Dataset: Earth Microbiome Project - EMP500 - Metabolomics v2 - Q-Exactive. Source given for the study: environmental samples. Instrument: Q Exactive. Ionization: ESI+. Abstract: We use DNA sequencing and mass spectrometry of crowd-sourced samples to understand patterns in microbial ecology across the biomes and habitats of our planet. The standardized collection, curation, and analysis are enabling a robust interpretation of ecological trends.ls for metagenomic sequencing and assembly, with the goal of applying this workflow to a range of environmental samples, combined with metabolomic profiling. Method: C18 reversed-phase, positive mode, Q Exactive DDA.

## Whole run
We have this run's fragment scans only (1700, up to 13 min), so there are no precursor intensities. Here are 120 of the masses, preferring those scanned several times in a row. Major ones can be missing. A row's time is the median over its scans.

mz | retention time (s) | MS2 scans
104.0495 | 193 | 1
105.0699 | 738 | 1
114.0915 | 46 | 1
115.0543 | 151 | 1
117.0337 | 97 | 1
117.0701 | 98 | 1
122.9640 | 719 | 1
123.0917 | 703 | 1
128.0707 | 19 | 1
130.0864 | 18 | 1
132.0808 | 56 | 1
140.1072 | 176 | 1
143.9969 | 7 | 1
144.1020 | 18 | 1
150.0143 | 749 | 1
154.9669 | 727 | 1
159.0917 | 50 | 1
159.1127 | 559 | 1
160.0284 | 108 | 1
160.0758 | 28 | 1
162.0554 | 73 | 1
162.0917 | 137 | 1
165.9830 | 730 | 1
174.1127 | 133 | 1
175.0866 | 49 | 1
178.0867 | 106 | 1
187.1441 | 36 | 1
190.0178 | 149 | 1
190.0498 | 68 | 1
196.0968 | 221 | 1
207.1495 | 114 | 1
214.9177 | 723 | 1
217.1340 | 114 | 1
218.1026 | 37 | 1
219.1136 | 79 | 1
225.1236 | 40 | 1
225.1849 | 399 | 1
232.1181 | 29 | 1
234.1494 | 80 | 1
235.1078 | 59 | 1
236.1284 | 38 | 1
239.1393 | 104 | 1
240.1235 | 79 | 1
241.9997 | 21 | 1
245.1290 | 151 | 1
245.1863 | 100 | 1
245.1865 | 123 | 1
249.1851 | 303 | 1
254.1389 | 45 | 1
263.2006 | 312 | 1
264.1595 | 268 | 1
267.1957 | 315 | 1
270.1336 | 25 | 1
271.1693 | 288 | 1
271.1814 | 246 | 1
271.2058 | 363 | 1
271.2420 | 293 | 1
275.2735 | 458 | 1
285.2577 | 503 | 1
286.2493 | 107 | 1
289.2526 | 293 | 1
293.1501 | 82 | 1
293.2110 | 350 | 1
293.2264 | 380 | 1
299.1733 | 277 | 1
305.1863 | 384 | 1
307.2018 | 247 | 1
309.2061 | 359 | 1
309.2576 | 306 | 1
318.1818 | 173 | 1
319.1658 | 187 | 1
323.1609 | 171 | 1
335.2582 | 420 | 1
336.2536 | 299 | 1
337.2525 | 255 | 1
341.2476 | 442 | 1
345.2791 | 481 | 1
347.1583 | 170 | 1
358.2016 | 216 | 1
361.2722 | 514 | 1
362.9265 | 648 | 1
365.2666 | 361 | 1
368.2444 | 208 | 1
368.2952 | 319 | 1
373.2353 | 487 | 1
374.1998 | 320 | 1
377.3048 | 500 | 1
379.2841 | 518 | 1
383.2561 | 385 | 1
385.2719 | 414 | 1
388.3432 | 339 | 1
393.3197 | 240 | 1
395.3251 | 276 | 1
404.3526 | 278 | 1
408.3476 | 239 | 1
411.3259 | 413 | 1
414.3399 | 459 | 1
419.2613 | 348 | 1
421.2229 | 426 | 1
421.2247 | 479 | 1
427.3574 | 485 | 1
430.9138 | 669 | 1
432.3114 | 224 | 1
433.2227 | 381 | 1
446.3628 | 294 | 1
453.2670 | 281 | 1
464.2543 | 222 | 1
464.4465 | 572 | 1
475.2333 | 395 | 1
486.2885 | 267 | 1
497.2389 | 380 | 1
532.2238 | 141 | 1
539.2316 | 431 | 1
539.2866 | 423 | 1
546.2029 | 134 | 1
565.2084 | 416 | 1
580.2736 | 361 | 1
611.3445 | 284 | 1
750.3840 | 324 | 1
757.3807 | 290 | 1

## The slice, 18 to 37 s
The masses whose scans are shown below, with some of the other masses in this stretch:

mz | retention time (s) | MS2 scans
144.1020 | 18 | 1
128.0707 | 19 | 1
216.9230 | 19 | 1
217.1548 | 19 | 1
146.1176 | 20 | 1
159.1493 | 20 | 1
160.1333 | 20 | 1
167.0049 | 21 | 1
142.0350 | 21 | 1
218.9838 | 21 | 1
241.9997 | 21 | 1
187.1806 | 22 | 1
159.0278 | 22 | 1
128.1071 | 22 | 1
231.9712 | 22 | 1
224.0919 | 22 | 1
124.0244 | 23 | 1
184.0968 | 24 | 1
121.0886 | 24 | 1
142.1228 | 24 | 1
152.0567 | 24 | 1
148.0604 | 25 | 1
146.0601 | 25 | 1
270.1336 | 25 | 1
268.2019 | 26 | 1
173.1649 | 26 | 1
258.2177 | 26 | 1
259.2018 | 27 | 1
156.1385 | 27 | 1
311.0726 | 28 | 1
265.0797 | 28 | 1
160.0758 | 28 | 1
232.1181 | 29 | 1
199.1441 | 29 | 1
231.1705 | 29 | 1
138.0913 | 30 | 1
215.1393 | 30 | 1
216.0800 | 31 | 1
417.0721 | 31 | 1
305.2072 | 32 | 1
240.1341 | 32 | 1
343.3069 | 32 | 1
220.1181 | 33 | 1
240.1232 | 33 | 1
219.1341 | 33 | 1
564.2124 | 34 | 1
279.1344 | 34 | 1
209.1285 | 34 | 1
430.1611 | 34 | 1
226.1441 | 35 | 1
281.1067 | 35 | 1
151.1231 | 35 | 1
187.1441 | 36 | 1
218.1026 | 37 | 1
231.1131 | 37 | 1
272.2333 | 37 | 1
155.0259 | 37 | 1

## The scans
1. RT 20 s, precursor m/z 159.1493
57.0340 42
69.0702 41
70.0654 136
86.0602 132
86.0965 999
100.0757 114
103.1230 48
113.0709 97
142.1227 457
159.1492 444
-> C8H18N2O, seen as [M+H]+. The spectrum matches C3:0 Cadaverine, C(N)CCCCNC(=O)CC (MSI level 2).
Assigned peaks: m/z 57.0340 C3H5O+ | m/z 69.0702 C5H9+ | m/z 86.0602 C4H8NO+ | m/z 86.0965 C5H12N+ | m/z 103.1230 C5H15N2+ | m/z 142.1227 C8H16NO+ | m/z 159.1492 precursor

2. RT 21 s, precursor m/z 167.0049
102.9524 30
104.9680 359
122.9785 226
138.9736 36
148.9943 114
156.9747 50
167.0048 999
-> Reads as inorganic or metal-containing ion. Confidence 0.65.

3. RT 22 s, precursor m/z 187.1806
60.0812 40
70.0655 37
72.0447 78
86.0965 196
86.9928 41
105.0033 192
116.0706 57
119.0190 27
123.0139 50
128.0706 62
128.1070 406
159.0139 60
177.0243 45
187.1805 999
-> Ion formula C10H23N2O+; adduct and structure open. This scan alone may not settle the call. Confidence 0.98.
Assigned peaks: m/z 60.0812 C3H10N+ | m/z 70.0655 C4H8N+ | m/z 72.0447 C3H6NO+ | m/z 86.0965 C5H12N+ | m/z 128.1070 C7H14NO+ | m/z 187.1805 precursor
Possible structures for C10H23N2O [M]+ (probability): 5-acetamidopentyl(trimethyl)azanium, CC(=O)NCCCCC[N+](C)(C)C: 0.40 | something else: 0.60

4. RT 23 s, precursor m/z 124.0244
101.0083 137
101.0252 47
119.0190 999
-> Probably not a sample metabolite as such: magnesium adduct ion, MgC4H6NO2+. Confidence 0.91.

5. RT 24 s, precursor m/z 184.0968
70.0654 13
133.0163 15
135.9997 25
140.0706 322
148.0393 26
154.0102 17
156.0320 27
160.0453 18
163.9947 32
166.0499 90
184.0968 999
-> Tentatively 4(1H)-Pyridinone, 2-ethyl-3-hydroxy-1-(2-hydroxyethyl)-, CCc1c(O)c(=O)ccn1CCO (C9H13NO3, [M+H]+). Confidence 0.50.
Assigned peaks: m/z 70.0654 C4H8N+ | m/z 140.0706 C7H10NO2+ | m/z 184.0968 precursor
Possible structures for C9H13NO3 [M+H]+ (probability): 4(1H)-Pyridinone, 2-ethyl-3-hydroxy-1-(2-hydroxyethyl)-, CCc1c(O)c(=O)ccn1CCO: 0.50 | something else: 0.50

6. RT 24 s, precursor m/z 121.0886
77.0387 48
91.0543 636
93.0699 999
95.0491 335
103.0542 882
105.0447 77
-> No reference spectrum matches. Formula: undetermined. Low-mass fragments fit 93.0699 C7H9+, 91.0543 C7H7+.

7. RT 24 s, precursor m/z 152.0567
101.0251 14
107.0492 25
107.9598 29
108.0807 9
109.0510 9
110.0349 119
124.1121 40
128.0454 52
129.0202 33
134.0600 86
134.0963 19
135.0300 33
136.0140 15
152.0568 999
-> Ion formula C5H6N5O+; adduct and structure open.

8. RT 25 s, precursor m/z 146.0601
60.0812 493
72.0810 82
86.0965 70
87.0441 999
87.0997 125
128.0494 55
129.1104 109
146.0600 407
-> Best ion formula, uncertain: C9H8NO+. This scan alone may not settle the call. Much of the strong signal is not assigned to this ion.

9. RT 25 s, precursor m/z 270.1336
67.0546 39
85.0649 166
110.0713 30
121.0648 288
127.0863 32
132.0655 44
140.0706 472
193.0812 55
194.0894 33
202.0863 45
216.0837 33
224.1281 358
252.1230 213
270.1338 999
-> C13H20NO5+; most likely C13H19NO5 as [M+H]+. No structure assigned. This scan alone may not settle the call. Confidence 0.89.
Assigned peaks: m/z 67.0546 C5H7+ | m/z 85.0649 C5H9O+ | m/z 121.0648 C8H9O+ | m/z 132.0655 C5H10NO3+ | m/z 140.0706 C7H10NO2+ | m/z 202.0863 C12H12NO2+ | m/z 224.1281 C12H18NO3+ | m/z 252.1230 C13H18NO4+ | m/z 270.1338 precursor

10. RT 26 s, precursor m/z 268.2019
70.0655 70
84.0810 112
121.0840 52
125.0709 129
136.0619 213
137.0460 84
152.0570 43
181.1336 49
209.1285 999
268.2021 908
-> Best ion formula, uncertain: C14H26N3O2+. This scan alone may not settle the call. Confidence 0.78.
Assigned peaks: m/z 70.0655 C4H8N+ | m/z 84.0810 C5H10N+ | m/z 125.0709 C6H9N2O+ | m/z 181.1336 C10H17N2O+ | m/z 209.1285 C11H17N2O2+ | m/z 268.2021 precursor

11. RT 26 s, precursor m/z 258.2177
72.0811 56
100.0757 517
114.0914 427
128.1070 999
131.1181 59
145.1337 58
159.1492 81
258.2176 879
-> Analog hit: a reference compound | CCCC(=O)NCCCCNCCCN | [M+H]+ | delta +42.0106 | +C2H2O. So [M+H]+ of C13H27N3O2. The scaffold is a hypothesis.
Assigned peaks: m/z 72.0811 C4H10N+ | m/z 100.0757 C5H10NO+ | m/z 114.0914 C6H12NO+ | m/z 128.1070 C7H14NO+ | m/z 145.1337 C7H17N2O+ | m/z 159.1492 C8H19N2O+ | m/z 258.2176 precursor

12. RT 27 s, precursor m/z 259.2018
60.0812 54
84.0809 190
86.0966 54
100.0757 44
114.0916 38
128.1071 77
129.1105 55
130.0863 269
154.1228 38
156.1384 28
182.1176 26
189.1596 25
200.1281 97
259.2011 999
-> Ion formula C13H27N2O3+; adduct and structure open. Confidence 1.00. Class: Carboxylic acids and derivatives.
Assigned peaks: m/z 60.0812 C3H10N+ | m/z 84.0809 C5H10N+ | m/z 86.0966 C5H12N+ | m/z 100.0757 C5H10NO+ | m/z 114.0916 C6H12NO+ | m/z 128.1071 C7H14NO+ | m/z 130.0863 C6H12NO2+ | m/z 154.1228 C9H16NO+ | m/z 156.1384 C9H18NO+ | m/z 182.1176 C10H16NO2+ | m/z 189.1596 C9H21N2O2+ | m/z 200.1281 C10H18NO3+ | m/z 259.2011 precursor

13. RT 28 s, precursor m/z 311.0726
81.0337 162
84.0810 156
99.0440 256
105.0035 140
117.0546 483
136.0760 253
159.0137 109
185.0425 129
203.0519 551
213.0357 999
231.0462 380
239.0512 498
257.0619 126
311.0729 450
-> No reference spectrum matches. Formula: undetermined. Low-mass fragments fit 117.0546 C5H9O3+, 99.0440 C5H7O2+, 84.0810 C5H10N+, 81.0337 C5H5O+.

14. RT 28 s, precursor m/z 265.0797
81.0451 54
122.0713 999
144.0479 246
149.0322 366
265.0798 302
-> Ion formula C10H14N2NaO5+; adduct and structure open.

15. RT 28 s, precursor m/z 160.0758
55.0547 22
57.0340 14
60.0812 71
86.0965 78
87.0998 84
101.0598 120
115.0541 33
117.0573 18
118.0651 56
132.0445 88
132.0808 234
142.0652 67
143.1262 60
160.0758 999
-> C10H10NO+; most likely C10H9NO as [M+H]+. No structure assigned. Confidence 0.85.
Assigned peaks: m/z 55.0547 C4H7+ | m/z 57.0340 C3H5O+ | m/z 115.0541 C9H7+ | m/z 118.0651 C8H8N+ | m/z 132.0445 C8H6NO+ | m/z 132.0808 C9H10N+ | m/z 142.0652 C10H8N+ | m/z 160.0758 precursor
Possible structures for C10H9NO [M+H]+ (probability): 8-Hydroxyquinaldine, Cc1ccc2cccc(O)c2n1: 0.09 | 5-amino-2H-naphthalen-1-one, Nc1cccc2c1C=CCC2=O: 0.04 | 3H-1-benzazepin-8-ol, Oc1ccc2c(c1)N=CCC=C2: 0.04 | something else: 0.83

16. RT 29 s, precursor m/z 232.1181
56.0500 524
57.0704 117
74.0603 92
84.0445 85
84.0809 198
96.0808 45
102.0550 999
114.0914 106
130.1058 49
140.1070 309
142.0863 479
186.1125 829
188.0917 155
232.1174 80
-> C10H18NO5+; most likely C10H17NO5 as [M+H]+. No structure assigned. Confidence 0.96.
Assigned peaks: m/z 56.0500 C3H6N+ | m/z 57.0704 C4H9+ | m/z 74.0603 C3H8NO+ | m/z 84.0445 C4H6NO+ | m/z 84.0809 C5H10N+ | m/z 96.0808 C6H10N+ | m/z 102.0550 C4H8NO2+ | m/z 114.0914 C6H12NO+ | m/z 140.1070 C8H14NO+ | m/z 142.0863 C7H12NO2+ | m/z 186.1125 C9H16NO3+ | m/z 188.0917 C8H14NO4+ | m/z 232.1174 precursor

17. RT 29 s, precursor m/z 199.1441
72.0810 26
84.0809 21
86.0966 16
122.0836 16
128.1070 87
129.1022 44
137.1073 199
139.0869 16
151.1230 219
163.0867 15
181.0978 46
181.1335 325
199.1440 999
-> Ion formula C10H19N2O2+; adduct and structure open. Confidence 0.98.
Assigned peaks: m/z 72.0810 C4H10N+ | m/z 84.0809 C5H10N+ | m/z 86.0966 C5H12N+ | m/z 128.1070 C7H14NO+ | m/z 129.1022 C6H13N2O+ | m/z 137.1073 C8H13N2+ | m/z 139.0869 C7H11N2O+ | m/z 151.1230 C9H15N2+ | m/z 181.1335 C10H17N2O+ | m/z 199.1440 precursor

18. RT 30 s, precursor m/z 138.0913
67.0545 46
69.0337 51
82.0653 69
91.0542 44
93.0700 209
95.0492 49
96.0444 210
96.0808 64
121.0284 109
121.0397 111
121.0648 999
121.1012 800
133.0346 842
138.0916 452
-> C8H12NO+; most likely C8H11NO as [M+H]+. No structure assigned.

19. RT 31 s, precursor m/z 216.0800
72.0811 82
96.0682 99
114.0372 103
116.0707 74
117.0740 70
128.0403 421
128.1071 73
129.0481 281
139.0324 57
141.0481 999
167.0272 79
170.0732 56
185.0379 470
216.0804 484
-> [M+H]+ of C8H13N3O2S; a weak lead is Ovothiol B, CNC(Cc1c(S)ncn1C)C(=O)O or something close to it. Confidence 0.52. Class: Carboxylic acids and derivatives.
Assigned peaks: m/z 72.0811 C4H10N+ | m/z 114.0372 C5H8NS+ | m/z 116.0707 C5H10NO2+ | m/z 117.0740 C6H13S+ | m/z 128.1071 C7H14NO+ | m/z 129.0481 C5H9N2S+ | m/z 139.0324 C6H7N2S+ | m/z 141.0481 C6H9N2S+ | m/z 167.0272 C7H7N2OS+ | m/z 185.0379 C7H9N2O2S+ | m/z 216.0804 precursor
Possible structures for C8H13N3O2S [M+H]+ (probability): Ovothiol B, CNC(Cc1c(S)ncn1C)C(=O)O: 0.38 | something else: 0.62

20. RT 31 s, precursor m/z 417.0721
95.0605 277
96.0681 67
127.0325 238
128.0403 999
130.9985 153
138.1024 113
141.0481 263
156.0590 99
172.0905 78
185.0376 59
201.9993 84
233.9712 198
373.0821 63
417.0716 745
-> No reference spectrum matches. Formula: undetermined. Low-mass fragments fit 138.1024 C7H12N3+, 95.0605 C5H7N2+.

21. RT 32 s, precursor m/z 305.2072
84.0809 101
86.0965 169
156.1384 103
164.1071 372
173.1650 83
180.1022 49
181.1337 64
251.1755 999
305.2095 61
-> Best formula C14H28N2O5 as [M+H]+; not identified further.
Assigned peaks: m/z 84.0809 C5H10N+ | m/z 86.0965 C5H12N+ | m/z 156.1384 C9H18NO+ | m/z 164.1071 C10H14NO+ | m/z 173.1650 C9H21N2O+ | m/z 251.1755 C14H23N2O2+ | m/z 305.2095 precursor

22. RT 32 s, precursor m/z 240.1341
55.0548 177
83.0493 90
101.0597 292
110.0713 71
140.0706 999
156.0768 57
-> C11H18N3O3+; most likely C11H17N3O3 as [M+H]+. No structure assigned. This scan alone may not settle the call. Confidence 0.83.
Assigned peaks: m/z 55.0548 C4H7+ | m/z 83.0493 C5H7O+ | m/z 101.0597 C5H9O2+ | m/z 110.0713 C5H8N3+ | m/z 140.0706 C7H10NO2+ | m/z 156.0768 C6H10N3O2+
Possible structures for C11H17N3O3 [M+H]+ (probability): CCOC(=O)C(Cc1cncn1C)NC(C)=O (in silico): 0.11 | CCOC(=O)C(Cc1cn(C)cn1)NC(C)=O (in silico): 0.07 | something else: 0.82

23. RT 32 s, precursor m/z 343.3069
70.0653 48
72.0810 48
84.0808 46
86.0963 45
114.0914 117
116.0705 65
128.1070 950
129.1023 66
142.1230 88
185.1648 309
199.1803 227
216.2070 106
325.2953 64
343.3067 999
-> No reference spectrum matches. Formula candidates: C18H39N4O2+, score 0.89. If right, neutral C18H38N4O2, [M+H]+. Assuming C18H39N4O2+: assigned product ions: 325.2953 C18H37N4O+, 216.2070 C11H26N3O+, 199.1803 C11H23N2O+, 185.1648 C10H21N2O+, 142.1230 C8H16NO+, 129.1023 C6H13N2O+, 128.1070 C7H14NO+, 116.0705 C5H10NO2+, 114.0914 C6H12NO+, 86.0963 C5H12N+, 84.0808 C5H10N+, 72.0810 C4H10N+, 70.0653 C4H8N+.

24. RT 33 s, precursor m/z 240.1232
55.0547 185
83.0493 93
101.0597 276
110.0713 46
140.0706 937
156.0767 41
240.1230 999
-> Ion formula C12H18NO4+; adduct and structure open. Confidence 0.99.
Assigned peaks: m/z 55.0547 C4H7+ | m/z 83.0493 C5H7O+ | m/z 101.0597 C5H9O2+ | m/z 140.0706 C7H10NO2+ | m/z 240.1230 precursor

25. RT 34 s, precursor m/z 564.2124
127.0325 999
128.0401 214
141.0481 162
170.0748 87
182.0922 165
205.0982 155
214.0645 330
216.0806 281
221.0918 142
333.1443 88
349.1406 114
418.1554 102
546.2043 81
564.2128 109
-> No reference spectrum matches. Formula: undetermined. Neutral losses: C6H10O4 to 418.1554.

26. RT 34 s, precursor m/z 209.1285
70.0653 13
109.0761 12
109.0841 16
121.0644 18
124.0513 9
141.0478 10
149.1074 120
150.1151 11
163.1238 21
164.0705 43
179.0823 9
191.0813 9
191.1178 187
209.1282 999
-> Ion formula C11H17N2O2+; adduct and structure open. Confidence 1.00.
Assigned peaks: m/z 70.0653 C4H8N+ | m/z 109.0761 C6H9N2+ | m/z 121.0644 C8H9O+ | m/z 149.1074 C9H13N2+ | m/z 163.1238 C10H15N2+ | m/z 164.0705 C9H10NO2+ | m/z 179.0823 C9H11N2O2+ | m/z 191.1178 C11H15N2O+ | m/z 209.1282 precursor

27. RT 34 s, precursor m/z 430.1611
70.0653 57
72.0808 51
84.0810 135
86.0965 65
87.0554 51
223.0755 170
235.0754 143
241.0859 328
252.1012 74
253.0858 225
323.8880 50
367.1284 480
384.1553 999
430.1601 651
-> C21H24N3O7+; most likely C21H23N3O7 as [M+H]+. No structure assigned. Confidence 0.92. Class: Carboxylic acids and derivatives.
Assigned peaks: m/z 70.0653 C4H8N+ | m/z 72.0808 C4H10N+ | m/z 84.0810 C5H10N+ | m/z 86.0965 C5H12N+ | m/z 87.0554 C3H7N2O+ | m/z 223.0755 C15H11O2+ | m/z 235.0754 C16H11O2+ | m/z 241.0859 C15H13O3+ | m/z 252.1012 C16H14NO2+ | m/z 253.0858 C16H13O3+ | m/z 367.1284 C20H19N2O5+ | m/z 384.1553 C20H22N3O5+ | m/z 430.1601 precursor

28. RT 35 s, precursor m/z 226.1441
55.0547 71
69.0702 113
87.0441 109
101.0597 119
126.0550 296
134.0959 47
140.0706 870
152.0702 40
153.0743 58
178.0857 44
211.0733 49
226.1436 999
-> Best ion formula, uncertain: C12H20NO3+. Confidence 0.73.
Assigned peaks: m/z 55.0547 C4H7+ | m/z 69.0702 C5H9+ | m/z 87.0441 C4H7O2+ | m/z 101.0597 C5H9O2+ | m/z 126.0550 C6H8NO2+ | m/z 134.0959 C9H12N+ | m/z 140.0706 C7H10NO2+ | m/z 152.0702 C8H10NO2+ | m/z 178.0857 C10H12NO2+ | m/z 226.1436 precursor

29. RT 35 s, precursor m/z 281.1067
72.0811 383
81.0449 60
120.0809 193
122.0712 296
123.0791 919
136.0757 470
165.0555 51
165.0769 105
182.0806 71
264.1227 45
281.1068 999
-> Tentatively Cc1ncc(Cn2c(C)c(CCO)sc2=O)c(N)n1 (C12H16N4O2S, [M+H]+). Confidence 0.51.
Assigned peaks: m/z 72.0811 C4H10N+ | m/z 81.0449 C4H5N2+ | m/z 120.0809 C8H10N+ | m/z 122.0712 C6H8N3+ | m/z 123.0791 C6H9N3+• | m/z 136.0757 C8H10NO+ | m/z 165.0769 C7H9N4O+ | m/z 281.1068 precursor
Possible structures (probability): Cc1ncc(Cn2c(C)c(CCO)sc2=O)c(N)n1 as [M+H]+: 0.51 | Cc1ncc(C[n+]2csc(CCOO)c2C)c(N)n1 as [M]+: 0.06 | CC1=C(CCO)S(=O)C=[N+]1Cc1cnc(C)nc1N as [M]+: 0.04 | Cc1ncc(C[n+]2csc(C(O)CO)c2C)c(N)n1 as [M]+: 0.03 | something else: 0.36

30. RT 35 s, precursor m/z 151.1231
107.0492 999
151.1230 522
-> Ion formula C9H15N2+; adduct and structure open. This scan alone may not settle the call. Much of the strong signal is not assigned to this ion.

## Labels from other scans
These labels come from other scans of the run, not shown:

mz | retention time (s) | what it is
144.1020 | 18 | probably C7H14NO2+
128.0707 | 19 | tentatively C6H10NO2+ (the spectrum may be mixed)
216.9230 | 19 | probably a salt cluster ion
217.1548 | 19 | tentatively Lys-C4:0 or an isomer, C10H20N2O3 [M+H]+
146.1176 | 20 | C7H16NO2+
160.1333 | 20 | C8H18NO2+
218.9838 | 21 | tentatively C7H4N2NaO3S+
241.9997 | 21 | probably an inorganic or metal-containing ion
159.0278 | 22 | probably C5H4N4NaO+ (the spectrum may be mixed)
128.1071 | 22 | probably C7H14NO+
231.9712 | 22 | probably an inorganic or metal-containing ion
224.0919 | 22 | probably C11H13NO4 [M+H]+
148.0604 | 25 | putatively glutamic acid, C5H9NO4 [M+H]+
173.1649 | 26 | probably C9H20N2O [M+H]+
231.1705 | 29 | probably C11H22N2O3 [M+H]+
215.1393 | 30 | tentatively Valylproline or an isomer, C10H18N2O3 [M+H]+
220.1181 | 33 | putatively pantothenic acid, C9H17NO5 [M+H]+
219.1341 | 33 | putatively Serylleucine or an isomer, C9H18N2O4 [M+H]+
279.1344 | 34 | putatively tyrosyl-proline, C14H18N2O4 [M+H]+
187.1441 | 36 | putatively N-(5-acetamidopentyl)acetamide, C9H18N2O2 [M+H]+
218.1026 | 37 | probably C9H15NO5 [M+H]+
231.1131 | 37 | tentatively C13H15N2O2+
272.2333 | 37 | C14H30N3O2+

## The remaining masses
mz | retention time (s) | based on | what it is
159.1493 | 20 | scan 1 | putatively C3:0 Cadaverine, C8H18N2O [M+H]+
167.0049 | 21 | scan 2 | probably an inorganic or metal-containing ion
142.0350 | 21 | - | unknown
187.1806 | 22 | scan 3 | probably C10H23N2O+
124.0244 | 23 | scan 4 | probably a magnesium adduct ion
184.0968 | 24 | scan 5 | tentatively 4(1H)-Pyridinone, 2-ethyl-3-hydroxy-1-(2-hydroxyethyl)-, C9H13NO3 [M+H]+
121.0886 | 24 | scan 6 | unknown
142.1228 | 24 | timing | probably [M+H-NH3]+ of the molecule that gives 159.1493 (putatively C3:0 Cadaverine)
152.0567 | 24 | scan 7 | probably C5H6N5O+
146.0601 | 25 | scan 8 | tentatively C9H8NO+ (the spectrum may be mixed)
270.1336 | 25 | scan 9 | probably C13H19NO5 [M+H]+
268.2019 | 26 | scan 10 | tentatively C14H26N3O2+
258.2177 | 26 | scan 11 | probably C13H27N3O2 [M+H]+
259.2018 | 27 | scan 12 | C13H27N2O3+
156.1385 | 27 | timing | probably [M+H-NH3]+ of the molecule that gives 173.1649 (C9H20N2O)
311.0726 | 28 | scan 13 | unknown
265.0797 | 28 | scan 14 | probably C10H14N2NaO5+
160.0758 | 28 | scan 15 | probably C10H9NO [M+H]+
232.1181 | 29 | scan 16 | probably C10H17NO5 [M+H]+
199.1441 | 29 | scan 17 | C10H19N2O2+
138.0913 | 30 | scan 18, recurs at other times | probably C8H11NO [M+H]+ (perhaps background, or a peak's tail)
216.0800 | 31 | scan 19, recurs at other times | tentatively Ovothiol B or an isomer, C8H13N3O2S [M+H]+ (perhaps background, or a peak's tail)
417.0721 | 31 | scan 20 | unknown
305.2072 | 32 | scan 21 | probably C14H28N2O5 [M+H]+
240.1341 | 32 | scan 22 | probably C11H17N3O3 [M+H]+
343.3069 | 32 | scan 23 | unknown
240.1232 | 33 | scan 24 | C12H18NO4+
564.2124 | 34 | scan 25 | unknown
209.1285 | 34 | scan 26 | C11H17N2O2+
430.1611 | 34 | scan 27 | probably C21H23N3O7 [M+H]+
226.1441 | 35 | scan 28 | tentatively C12H20NO3+
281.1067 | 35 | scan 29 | tentatively Cc1ncc(Cn2c(C)c(CCO)sc2=O)c(N)n1, C12H16N4O2S [M+H]+
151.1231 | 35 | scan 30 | probably C9H15N2+ (the spectrum may be mixed)
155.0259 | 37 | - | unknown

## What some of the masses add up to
- At 20 s, 2 masses probably come from one molecule, putatively C3:0 Cadaverine (C8H18N2O): 159.1493 [M+H]+ and 142.1228 [M+H-NH3]+.
- At 26 s, 2 masses probably come from one molecule, C9H20N2O: 173.1649 [M+H]+ and 156.1385 [M+H-NH3]+.